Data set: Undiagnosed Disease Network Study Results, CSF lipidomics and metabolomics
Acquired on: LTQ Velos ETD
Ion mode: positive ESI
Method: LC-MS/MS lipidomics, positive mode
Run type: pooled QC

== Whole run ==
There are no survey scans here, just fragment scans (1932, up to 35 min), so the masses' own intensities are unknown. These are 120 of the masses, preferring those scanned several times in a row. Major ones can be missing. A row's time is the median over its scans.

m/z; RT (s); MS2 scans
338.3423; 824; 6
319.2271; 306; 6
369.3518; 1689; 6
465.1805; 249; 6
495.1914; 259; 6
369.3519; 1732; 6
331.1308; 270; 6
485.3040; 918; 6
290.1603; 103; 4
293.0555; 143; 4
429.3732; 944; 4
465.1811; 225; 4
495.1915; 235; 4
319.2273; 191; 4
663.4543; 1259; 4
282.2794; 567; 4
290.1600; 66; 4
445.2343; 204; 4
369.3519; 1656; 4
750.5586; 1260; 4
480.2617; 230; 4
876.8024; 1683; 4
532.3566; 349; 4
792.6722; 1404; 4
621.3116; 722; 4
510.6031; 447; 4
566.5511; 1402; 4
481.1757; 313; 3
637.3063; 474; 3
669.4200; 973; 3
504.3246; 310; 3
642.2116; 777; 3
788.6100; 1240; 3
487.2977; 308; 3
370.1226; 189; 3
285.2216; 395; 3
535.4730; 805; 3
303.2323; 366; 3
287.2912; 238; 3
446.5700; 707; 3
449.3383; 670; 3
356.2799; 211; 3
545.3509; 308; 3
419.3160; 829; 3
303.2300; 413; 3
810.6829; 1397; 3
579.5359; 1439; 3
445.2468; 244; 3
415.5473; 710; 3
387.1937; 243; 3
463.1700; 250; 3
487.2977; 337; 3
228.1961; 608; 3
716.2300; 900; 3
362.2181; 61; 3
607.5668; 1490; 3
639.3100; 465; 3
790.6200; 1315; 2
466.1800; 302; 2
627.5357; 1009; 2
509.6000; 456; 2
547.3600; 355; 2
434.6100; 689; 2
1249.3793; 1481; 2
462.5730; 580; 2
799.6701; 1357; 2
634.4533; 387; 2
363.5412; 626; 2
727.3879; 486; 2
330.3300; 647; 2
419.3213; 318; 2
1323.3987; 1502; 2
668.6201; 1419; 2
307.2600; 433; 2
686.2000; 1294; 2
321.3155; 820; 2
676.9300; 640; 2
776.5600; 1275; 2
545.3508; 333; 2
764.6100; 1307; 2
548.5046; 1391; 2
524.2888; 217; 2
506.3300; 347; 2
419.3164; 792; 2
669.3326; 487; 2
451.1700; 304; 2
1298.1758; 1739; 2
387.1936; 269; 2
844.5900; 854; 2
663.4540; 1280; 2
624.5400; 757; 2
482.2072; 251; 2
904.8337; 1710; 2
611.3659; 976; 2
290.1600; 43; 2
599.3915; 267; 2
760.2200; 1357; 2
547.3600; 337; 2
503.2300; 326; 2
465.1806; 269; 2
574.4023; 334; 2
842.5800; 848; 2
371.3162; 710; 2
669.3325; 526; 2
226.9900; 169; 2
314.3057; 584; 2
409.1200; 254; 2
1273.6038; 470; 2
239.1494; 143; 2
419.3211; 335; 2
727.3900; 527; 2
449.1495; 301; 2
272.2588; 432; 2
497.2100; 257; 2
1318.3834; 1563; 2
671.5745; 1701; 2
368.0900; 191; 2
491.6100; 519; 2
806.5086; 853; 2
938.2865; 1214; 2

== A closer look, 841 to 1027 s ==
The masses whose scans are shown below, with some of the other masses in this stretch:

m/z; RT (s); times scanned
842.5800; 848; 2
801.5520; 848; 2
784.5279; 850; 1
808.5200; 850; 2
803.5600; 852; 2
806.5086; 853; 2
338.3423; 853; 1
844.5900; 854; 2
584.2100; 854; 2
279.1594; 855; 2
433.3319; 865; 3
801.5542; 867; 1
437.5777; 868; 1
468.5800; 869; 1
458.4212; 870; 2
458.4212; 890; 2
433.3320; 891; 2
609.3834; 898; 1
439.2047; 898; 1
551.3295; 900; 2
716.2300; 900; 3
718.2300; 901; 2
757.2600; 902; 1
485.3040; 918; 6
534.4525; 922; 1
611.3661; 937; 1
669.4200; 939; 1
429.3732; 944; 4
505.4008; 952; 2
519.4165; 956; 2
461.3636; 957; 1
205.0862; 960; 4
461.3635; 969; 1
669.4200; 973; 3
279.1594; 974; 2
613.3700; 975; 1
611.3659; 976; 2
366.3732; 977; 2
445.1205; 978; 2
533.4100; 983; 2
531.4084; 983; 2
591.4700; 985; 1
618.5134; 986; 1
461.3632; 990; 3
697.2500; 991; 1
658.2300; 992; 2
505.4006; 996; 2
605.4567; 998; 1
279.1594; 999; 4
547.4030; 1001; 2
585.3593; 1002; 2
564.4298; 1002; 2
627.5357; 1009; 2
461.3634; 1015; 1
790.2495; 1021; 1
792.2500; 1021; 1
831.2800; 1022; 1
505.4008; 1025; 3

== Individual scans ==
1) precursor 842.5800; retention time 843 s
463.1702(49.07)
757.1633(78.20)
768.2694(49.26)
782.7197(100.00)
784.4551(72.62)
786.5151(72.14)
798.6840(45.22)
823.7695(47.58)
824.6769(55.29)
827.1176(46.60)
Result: Best ion formula, uncertain: C50H76N5O6+. This ion alone may not settle the call.

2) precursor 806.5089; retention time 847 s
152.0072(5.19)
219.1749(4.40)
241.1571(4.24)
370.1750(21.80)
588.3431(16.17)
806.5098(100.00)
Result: [M+Na]+ of C48H69N3O6; a weak lead is CC(C)Cc1cc(Cn2c(=O)n(Cc3cc(CC(C)C)c(O)c(C(C)(C)C)c3)c(=O)n(Cc3cc(CC(C)C)c(O)c(C(C)(C)C)c3)c2=O)cc(C(C)(C)C)c1O or something close to it. (p = 0.51). Class: Benzene and substituted derivatives.
Peak assignments: m/z 152.0072 C3H3N3NaO3+ | m/z 219.1749 C15H23O+ | m/z 241.1571 C15H22NaO+ | m/z 370.1750 C18H25N3NaO4+ | m/z 806.5098 precursor

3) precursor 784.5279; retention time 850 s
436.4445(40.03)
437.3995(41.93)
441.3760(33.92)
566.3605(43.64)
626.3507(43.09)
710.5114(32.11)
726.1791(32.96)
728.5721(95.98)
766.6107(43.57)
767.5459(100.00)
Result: Appears at about the same time as scan 2, and together they fit one molecule, C48H69N3O6, as [M+Na]+ there and [M+H]+ here. The ion is then C48H70N3O6+.

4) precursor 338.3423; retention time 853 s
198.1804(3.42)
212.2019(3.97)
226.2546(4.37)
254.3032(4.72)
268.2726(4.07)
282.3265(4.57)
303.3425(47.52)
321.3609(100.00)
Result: The ion is C22H44NO+. A better scan would help confirm this.

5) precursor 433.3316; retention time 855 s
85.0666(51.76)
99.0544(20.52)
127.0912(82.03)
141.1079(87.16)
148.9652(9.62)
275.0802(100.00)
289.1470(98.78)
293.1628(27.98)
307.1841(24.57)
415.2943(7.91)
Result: The ion is C27H45O4+. A better scan would help confirm this. Some main peaks are unassigned, so the spectrum may be mixed.

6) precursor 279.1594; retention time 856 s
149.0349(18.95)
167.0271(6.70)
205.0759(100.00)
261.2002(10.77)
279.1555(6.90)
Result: The ion is C16H23O4+. A better scan would help confirm this. Some main peaks are unassigned, so the spectrum may be mixed.

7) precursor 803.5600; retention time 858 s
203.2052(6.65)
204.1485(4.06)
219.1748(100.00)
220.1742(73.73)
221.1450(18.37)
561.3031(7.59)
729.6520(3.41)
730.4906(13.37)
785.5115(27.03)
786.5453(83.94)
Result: Best ion formula, uncertain: C48H73N4O6+. What was isolated is the M+2 isotope of that ion.

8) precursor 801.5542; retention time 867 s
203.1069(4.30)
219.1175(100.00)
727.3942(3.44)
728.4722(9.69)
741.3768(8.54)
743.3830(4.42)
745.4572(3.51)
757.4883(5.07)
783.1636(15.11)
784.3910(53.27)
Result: [M+NH4]+ of C48H69N3O6; best candidate, uncertain: Irganox 3114, CC(C)(C)c1cc(Cn2c(=O)n(Cc3cc(C(C)(C)C)c(O)c(C(C)(C)C)c3)c(=O)n(Cc3cc(C(C)(C)C)c(O)c(C(C)(C)C)c3)c2=O)cc(C(C)(C)C)c1O. A better scan would help confirm this. (p = 0.56).
Peak assignments: m/z 203.1069 C13H15O2+ | m/z 219.1175 C17H15+
Structure candidates for C48H69N3O6 [M+NH4]+, most likely first: Irganox 3114, CC(C)(C)c1cc(Cn2c(=O)n(Cc3cc(C(C)(C)C)c(O)c(C(C)(C)C)c3)c(=O)n(Cc3cc(C(C)(C)C)c(O)c(C(C)(C)C)c3)c2=O)cc(C(C)(C)C)c1O 56% | other 44%

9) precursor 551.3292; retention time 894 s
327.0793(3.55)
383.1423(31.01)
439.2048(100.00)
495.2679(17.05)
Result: [M+H]+ of C34H47O4P; best candidate, uncertain: bis(2,4-ditert-butylphenyl) phenyl phosphate, CC(C)(C)c1ccc(OP(=O)(Oc2ccccc2)Oc2ccc(C(C)(C)C)cc2C(C)(C)C)c(C(C)(C)C)c1. (p = 0.55). Class: Organic phosphoric acids and derivatives.
Peak assignments: m/z 383.1423 C22H24O4P+ | m/z 439.2048 C26H32O4P+ | m/z 495.2679 C30H40O4P+ (loss of C4H8)
Structure candidates for C34H47O4P [M+H]+, most likely first: bis(2,4-ditert-butylphenyl) phenyl phosphate, CC(C)(C)c1ccc(OP(=O)(Oc2ccccc2)Oc2ccc(C(C)(C)C)cc2C(C)(C)C)c(C(C)(C)C)c1 55% | other 45%

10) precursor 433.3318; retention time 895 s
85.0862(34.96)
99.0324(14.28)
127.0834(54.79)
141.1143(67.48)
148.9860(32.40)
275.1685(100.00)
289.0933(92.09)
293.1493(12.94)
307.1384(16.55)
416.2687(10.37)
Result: The ion is C27H45O4+. A better scan would help confirm this. Some main peaks are unassigned, so the spectrum may be mixed.

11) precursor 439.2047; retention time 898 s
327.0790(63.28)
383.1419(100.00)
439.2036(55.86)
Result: Likely formula C26H31O4P ([M+H]+, ion C26H32O4P+). (p = 0.78).
Peak assignments: m/z 327.0790 C18H16O4P+ | m/z 383.1419 C22H24O4P+ (loss of C4H8) | m/z 439.2036 precursor

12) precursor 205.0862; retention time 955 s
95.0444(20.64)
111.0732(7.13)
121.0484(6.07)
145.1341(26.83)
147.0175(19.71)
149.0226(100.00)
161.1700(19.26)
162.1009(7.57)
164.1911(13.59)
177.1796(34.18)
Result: The ion is C12H13O3+. A better scan would help confirm this.

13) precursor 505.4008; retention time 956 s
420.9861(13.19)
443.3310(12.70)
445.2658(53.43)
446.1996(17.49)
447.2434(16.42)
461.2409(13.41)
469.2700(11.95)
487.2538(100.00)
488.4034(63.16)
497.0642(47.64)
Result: Best ion formula, uncertain: C30H53N2O4+. A better scan would help confirm this. Some main peaks are unassigned, so the spectrum may be mixed.

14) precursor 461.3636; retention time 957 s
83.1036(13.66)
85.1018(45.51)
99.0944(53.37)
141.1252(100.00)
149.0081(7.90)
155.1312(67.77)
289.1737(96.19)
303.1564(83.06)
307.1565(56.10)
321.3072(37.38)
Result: The ion is C29H49O4+. A better scan would help confirm this. Some main peaks are unassigned, so the spectrum may be mixed.

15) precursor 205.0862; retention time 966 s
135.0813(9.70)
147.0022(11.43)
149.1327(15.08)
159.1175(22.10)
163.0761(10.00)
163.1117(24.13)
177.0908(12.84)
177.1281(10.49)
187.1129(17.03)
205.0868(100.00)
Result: Best ion formula, uncertain: C12H13O3+. A better scan would help confirm this.

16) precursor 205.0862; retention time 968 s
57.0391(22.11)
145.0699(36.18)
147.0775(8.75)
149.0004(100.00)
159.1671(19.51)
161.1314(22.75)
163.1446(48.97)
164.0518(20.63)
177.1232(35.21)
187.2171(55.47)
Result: The ion is C12H13O3+. A better scan would help confirm this. Some main peaks are unassigned, so the spectrum may be mixed.

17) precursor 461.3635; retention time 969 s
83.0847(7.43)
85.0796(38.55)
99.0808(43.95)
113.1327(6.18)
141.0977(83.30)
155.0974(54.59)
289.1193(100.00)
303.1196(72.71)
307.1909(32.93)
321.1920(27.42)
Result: The ion is C29H49O4+. A better scan would help confirm this. Some main peaks are unassigned, so the spectrum may be mixed.

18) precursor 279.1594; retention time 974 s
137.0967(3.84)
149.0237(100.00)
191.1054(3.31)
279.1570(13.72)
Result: [M+H]+ of C16H22O4; a weak lead is Dibutyl phthalate, CCCCOC(=O)c1ccccc1C(=O)OCCCC or something close to it. (p = 0.51). Class: Benzene and substituted derivatives.
Peak assignments: m/z 149.0237 C8H5O3+ | m/z 279.1570 precursor

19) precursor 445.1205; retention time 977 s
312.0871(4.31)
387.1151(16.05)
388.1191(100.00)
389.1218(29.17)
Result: Likely metal adduct ion. (p = 0.52)

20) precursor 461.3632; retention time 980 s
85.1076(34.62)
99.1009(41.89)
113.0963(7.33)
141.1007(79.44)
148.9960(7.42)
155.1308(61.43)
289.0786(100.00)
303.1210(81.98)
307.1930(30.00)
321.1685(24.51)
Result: The ion is C29H49O4+. A better scan would help confirm this. Some main peaks are unassigned, so the spectrum may be mixed.

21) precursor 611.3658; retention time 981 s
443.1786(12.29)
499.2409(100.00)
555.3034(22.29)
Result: Best ion formula, uncertain: C40H52O3P+. (p = 0.66). Class: Benzene and substituted derivatives.
Peak assignments: m/z 443.1786 C28H28O3P+ | m/z 499.2409 C32H36O3P+ | m/z 555.3034 C36H44O3P+ (loss of C4H8)
Structure candidates for C40H51O3P [M+H]+, most likely first: CC(C)(C)c1ccc(OP(Oc2ccc(-c3ccccc3)cc2)Oc2ccc(C(C)(C)C)cc2C(C)(C)C)c(C(C)(C)C)c1 (in silico) 10% | other 90%

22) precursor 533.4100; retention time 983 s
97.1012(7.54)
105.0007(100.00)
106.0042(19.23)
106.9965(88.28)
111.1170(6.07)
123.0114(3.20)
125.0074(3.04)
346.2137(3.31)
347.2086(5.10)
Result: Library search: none. Formula: undetermined. By mass alone: 111.1170 C8H15+, 97.1012 C7H13+.

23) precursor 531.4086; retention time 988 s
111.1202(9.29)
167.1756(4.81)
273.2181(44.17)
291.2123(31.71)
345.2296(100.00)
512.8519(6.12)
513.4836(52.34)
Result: Best ion formula, uncertain: C30H59O5S+. A better scan would help confirm this. Some main peaks are unassigned, so the spectrum may be mixed.

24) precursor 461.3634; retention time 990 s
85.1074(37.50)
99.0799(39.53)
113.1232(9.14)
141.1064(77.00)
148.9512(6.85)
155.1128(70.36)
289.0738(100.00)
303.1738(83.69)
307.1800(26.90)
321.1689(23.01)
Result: The ion is C29H49O4+. A better scan would help confirm this. Some main peaks are unassigned, so the spectrum may be mixed.

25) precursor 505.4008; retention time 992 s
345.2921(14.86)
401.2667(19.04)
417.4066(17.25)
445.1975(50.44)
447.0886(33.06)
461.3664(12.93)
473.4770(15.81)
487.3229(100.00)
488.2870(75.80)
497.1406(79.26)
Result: Best ion formula, uncertain: C30H53N2O4+. A better scan would help confirm this. Some main peaks are unassigned, so the spectrum may be mixed.

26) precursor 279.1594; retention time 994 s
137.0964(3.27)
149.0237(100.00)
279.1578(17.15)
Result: [M+H]+ of C16H22O4; a weak lead is Dibutyl phthalate, CCCCOC(=O)c1ccccc1C(=O)OCCCC or something close to it. (p = 0.51).
Peak assignments: m/z 149.0237 C8H5O3+ | m/z 279.1578 precursor

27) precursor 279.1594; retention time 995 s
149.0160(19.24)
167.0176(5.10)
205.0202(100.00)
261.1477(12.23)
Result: Best ion formula, uncertain: C16H23O4+. Some main peaks are unassigned, so the spectrum may be mixed.

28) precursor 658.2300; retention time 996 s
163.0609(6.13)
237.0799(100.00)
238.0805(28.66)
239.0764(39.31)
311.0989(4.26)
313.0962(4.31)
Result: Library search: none. Formula candidates: C34H38ClN3NaO7+ 0.11. By mass alone: 163.0609 C6H11O5+.

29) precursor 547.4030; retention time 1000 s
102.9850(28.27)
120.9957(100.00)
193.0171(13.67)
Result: Best ion formula, uncertain: C30H59O6S+. (p = 0.88).
Peak assignments: m/z 102.9850 C3H3O2S+ | m/z 120.9957 C3H5O3S+ | m/z 193.0171 C6H9O5S+

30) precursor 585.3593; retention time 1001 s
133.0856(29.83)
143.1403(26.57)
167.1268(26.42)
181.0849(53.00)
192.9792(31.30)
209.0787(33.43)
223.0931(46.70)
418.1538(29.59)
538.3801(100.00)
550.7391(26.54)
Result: Best ion formula, uncertain: C30H58KO6S+. This ion alone may not settle the call.

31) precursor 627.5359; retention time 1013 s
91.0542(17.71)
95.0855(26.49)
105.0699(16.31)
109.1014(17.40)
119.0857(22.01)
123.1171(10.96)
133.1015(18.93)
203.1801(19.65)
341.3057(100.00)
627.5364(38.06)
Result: Best ion formula, uncertain: C41H71O4+.
Peak assignments: m/z 91.0542 C7H7+ | m/z 95.0855 C7H11+ | m/z 105.0699 C8H9+ | m/z 109.1014 C8H13+ | m/z 119.0857 C9H11+ | m/z 123.1171 C9H15+ | m/z 133.1015 C10H13+ | m/z 203.1801 C15H23+ | m/z 341.3057 C21H41O3+ | m/z 627.5364 precursor

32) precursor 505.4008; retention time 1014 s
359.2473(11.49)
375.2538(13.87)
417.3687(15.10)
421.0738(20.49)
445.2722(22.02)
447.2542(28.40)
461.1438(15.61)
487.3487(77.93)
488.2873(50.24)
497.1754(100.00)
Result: Best ion formula, uncertain: C30H53N2O4+. A better scan would help confirm this.

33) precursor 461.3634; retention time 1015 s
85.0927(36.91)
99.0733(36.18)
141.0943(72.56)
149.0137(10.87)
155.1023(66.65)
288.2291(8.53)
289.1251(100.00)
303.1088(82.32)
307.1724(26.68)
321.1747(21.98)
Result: Best ion formula, uncertain: C29H49O4+. A better scan would help confirm this. Some main peaks are unassigned, so the spectrum may be mixed.

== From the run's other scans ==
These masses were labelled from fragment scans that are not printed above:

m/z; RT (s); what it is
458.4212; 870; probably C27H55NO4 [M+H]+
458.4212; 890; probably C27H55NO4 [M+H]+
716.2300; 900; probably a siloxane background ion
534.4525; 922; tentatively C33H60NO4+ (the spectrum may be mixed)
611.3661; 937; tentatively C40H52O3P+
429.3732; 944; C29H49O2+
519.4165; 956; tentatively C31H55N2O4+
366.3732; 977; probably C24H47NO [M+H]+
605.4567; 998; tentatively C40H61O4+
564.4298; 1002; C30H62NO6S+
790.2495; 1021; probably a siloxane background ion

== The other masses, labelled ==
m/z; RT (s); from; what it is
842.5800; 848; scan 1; tentatively C50H76N5O6+
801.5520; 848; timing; probably [M+NH4]+ of the molecule that gives 806.5086 (C48H69N3O6), usually a lab contaminant
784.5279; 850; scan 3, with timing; probably [M+H]+ of the molecule that gives 806.5086 (C48H69N3O6), usually a lab contaminant
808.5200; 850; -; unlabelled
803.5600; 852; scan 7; perhaps an isotope peak of C48H73N4O6+
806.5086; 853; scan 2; tentatively CC(C)Cc1cc(Cn2c(=O)n(Cc3cc(CC(C)C)c(O)c(C(C)(C)C)c3)c(=O)n(Cc3cc(CC(C)C)c(O)c(C(C)(C)C)c3)c2=O)cc(C(C)(C)C)c1O or an isomer, C48H69N3O6 [M+Na]+, usually a lab contaminant
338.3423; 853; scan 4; probably C22H44NO+
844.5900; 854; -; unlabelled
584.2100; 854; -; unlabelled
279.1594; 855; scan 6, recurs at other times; probably C16H23O4+ (the spectrum may be mixed) (perhaps background, or a peak's tail)
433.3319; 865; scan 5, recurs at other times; probably C27H45O4+ (the spectrum may be mixed) (perhaps background, or a peak's tail)
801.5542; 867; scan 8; tentatively Irganox 3114, C48H69N3O6 [M+NH4]+, usually a lab contaminant
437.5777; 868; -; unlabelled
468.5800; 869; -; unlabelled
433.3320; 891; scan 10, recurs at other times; probably C27H45O4+ (the spectrum may be mixed) (perhaps background, or a peak's tail)
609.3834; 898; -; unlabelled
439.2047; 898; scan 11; probably C26H31O4P [M+H]+
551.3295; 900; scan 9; tentatively bis(2,4-ditert-butylphenyl) phenyl phosphate, C34H47O4P [M+H]+, usually a lab contaminant
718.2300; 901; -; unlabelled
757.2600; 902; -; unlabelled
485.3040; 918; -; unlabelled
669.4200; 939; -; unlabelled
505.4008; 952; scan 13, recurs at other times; tentatively C30H53N2O4+ (the spectrum may be mixed) (perhaps background, or a peak's tail)
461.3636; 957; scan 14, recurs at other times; probably C29H49O4+ (the spectrum may be mixed) (perhaps background, or a peak's tail)
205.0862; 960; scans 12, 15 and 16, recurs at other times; probably C12H13O3+ (perhaps background, or a peak's tail)
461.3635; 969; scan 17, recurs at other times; probably C29H49O4+ (the spectrum may be mixed) (perhaps background, or a peak's tail)
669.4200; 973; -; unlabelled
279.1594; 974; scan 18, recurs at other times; tentatively Dibutyl phthalate or an isomer, C16H22O4 [M+H]+, usually a lab contaminant (perhaps background, or a peak's tail)
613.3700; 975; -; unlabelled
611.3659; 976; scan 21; tentatively C40H52O3P+
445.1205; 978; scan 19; probably a metal adduct ion
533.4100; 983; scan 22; unlabelled
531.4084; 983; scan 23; tentatively C30H59O5S+ (the spectrum may be mixed)
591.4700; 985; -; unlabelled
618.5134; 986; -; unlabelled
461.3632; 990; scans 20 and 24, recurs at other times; probably C29H49O4+ (the spectrum may be mixed) (perhaps background, or a peak's tail)
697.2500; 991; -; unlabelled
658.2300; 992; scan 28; unlabelled
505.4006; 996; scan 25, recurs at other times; tentatively C30H53N2O4+ (the spectrum may be mixed) (perhaps background, or a peak's tail)
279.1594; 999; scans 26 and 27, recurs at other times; tentatively Dibutyl phthalate or an isomer, C16H22O4 [M+H]+, usually a lab contaminant (perhaps background, or a peak's tail)
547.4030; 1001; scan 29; tentatively C30H59O6S+
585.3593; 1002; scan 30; tentatively C30H58KO6S+
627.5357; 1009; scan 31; tentatively C41H71O4+
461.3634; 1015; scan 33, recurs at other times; tentatively C29H49O4+ (the spectrum may be mixed) (perhaps background, or a peak's tail)
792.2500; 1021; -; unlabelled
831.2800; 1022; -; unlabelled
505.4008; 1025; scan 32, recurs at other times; tentatively C30H53N2O4+ (perhaps background, or a peak's tail)

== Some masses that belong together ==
- At 853 s, 3 masses probably come from one molecule, tentatively CC(C)Cc1cc(Cn2c(=O)n(Cc3cc(CC(C)C)c(O)c(C(C)(C)C)c3)c(=O)n(Cc3cc(CC(C)C)c(O)c(C(C)(C)C)c3)c2=O)cc(C(C)(C)C)c1O or an isomer (C48H69N3O6), usually a lab contaminant: 806.5086 [M+Na]+, 784.5279 [M+H]+ and 801.5520 [M+NH4]+.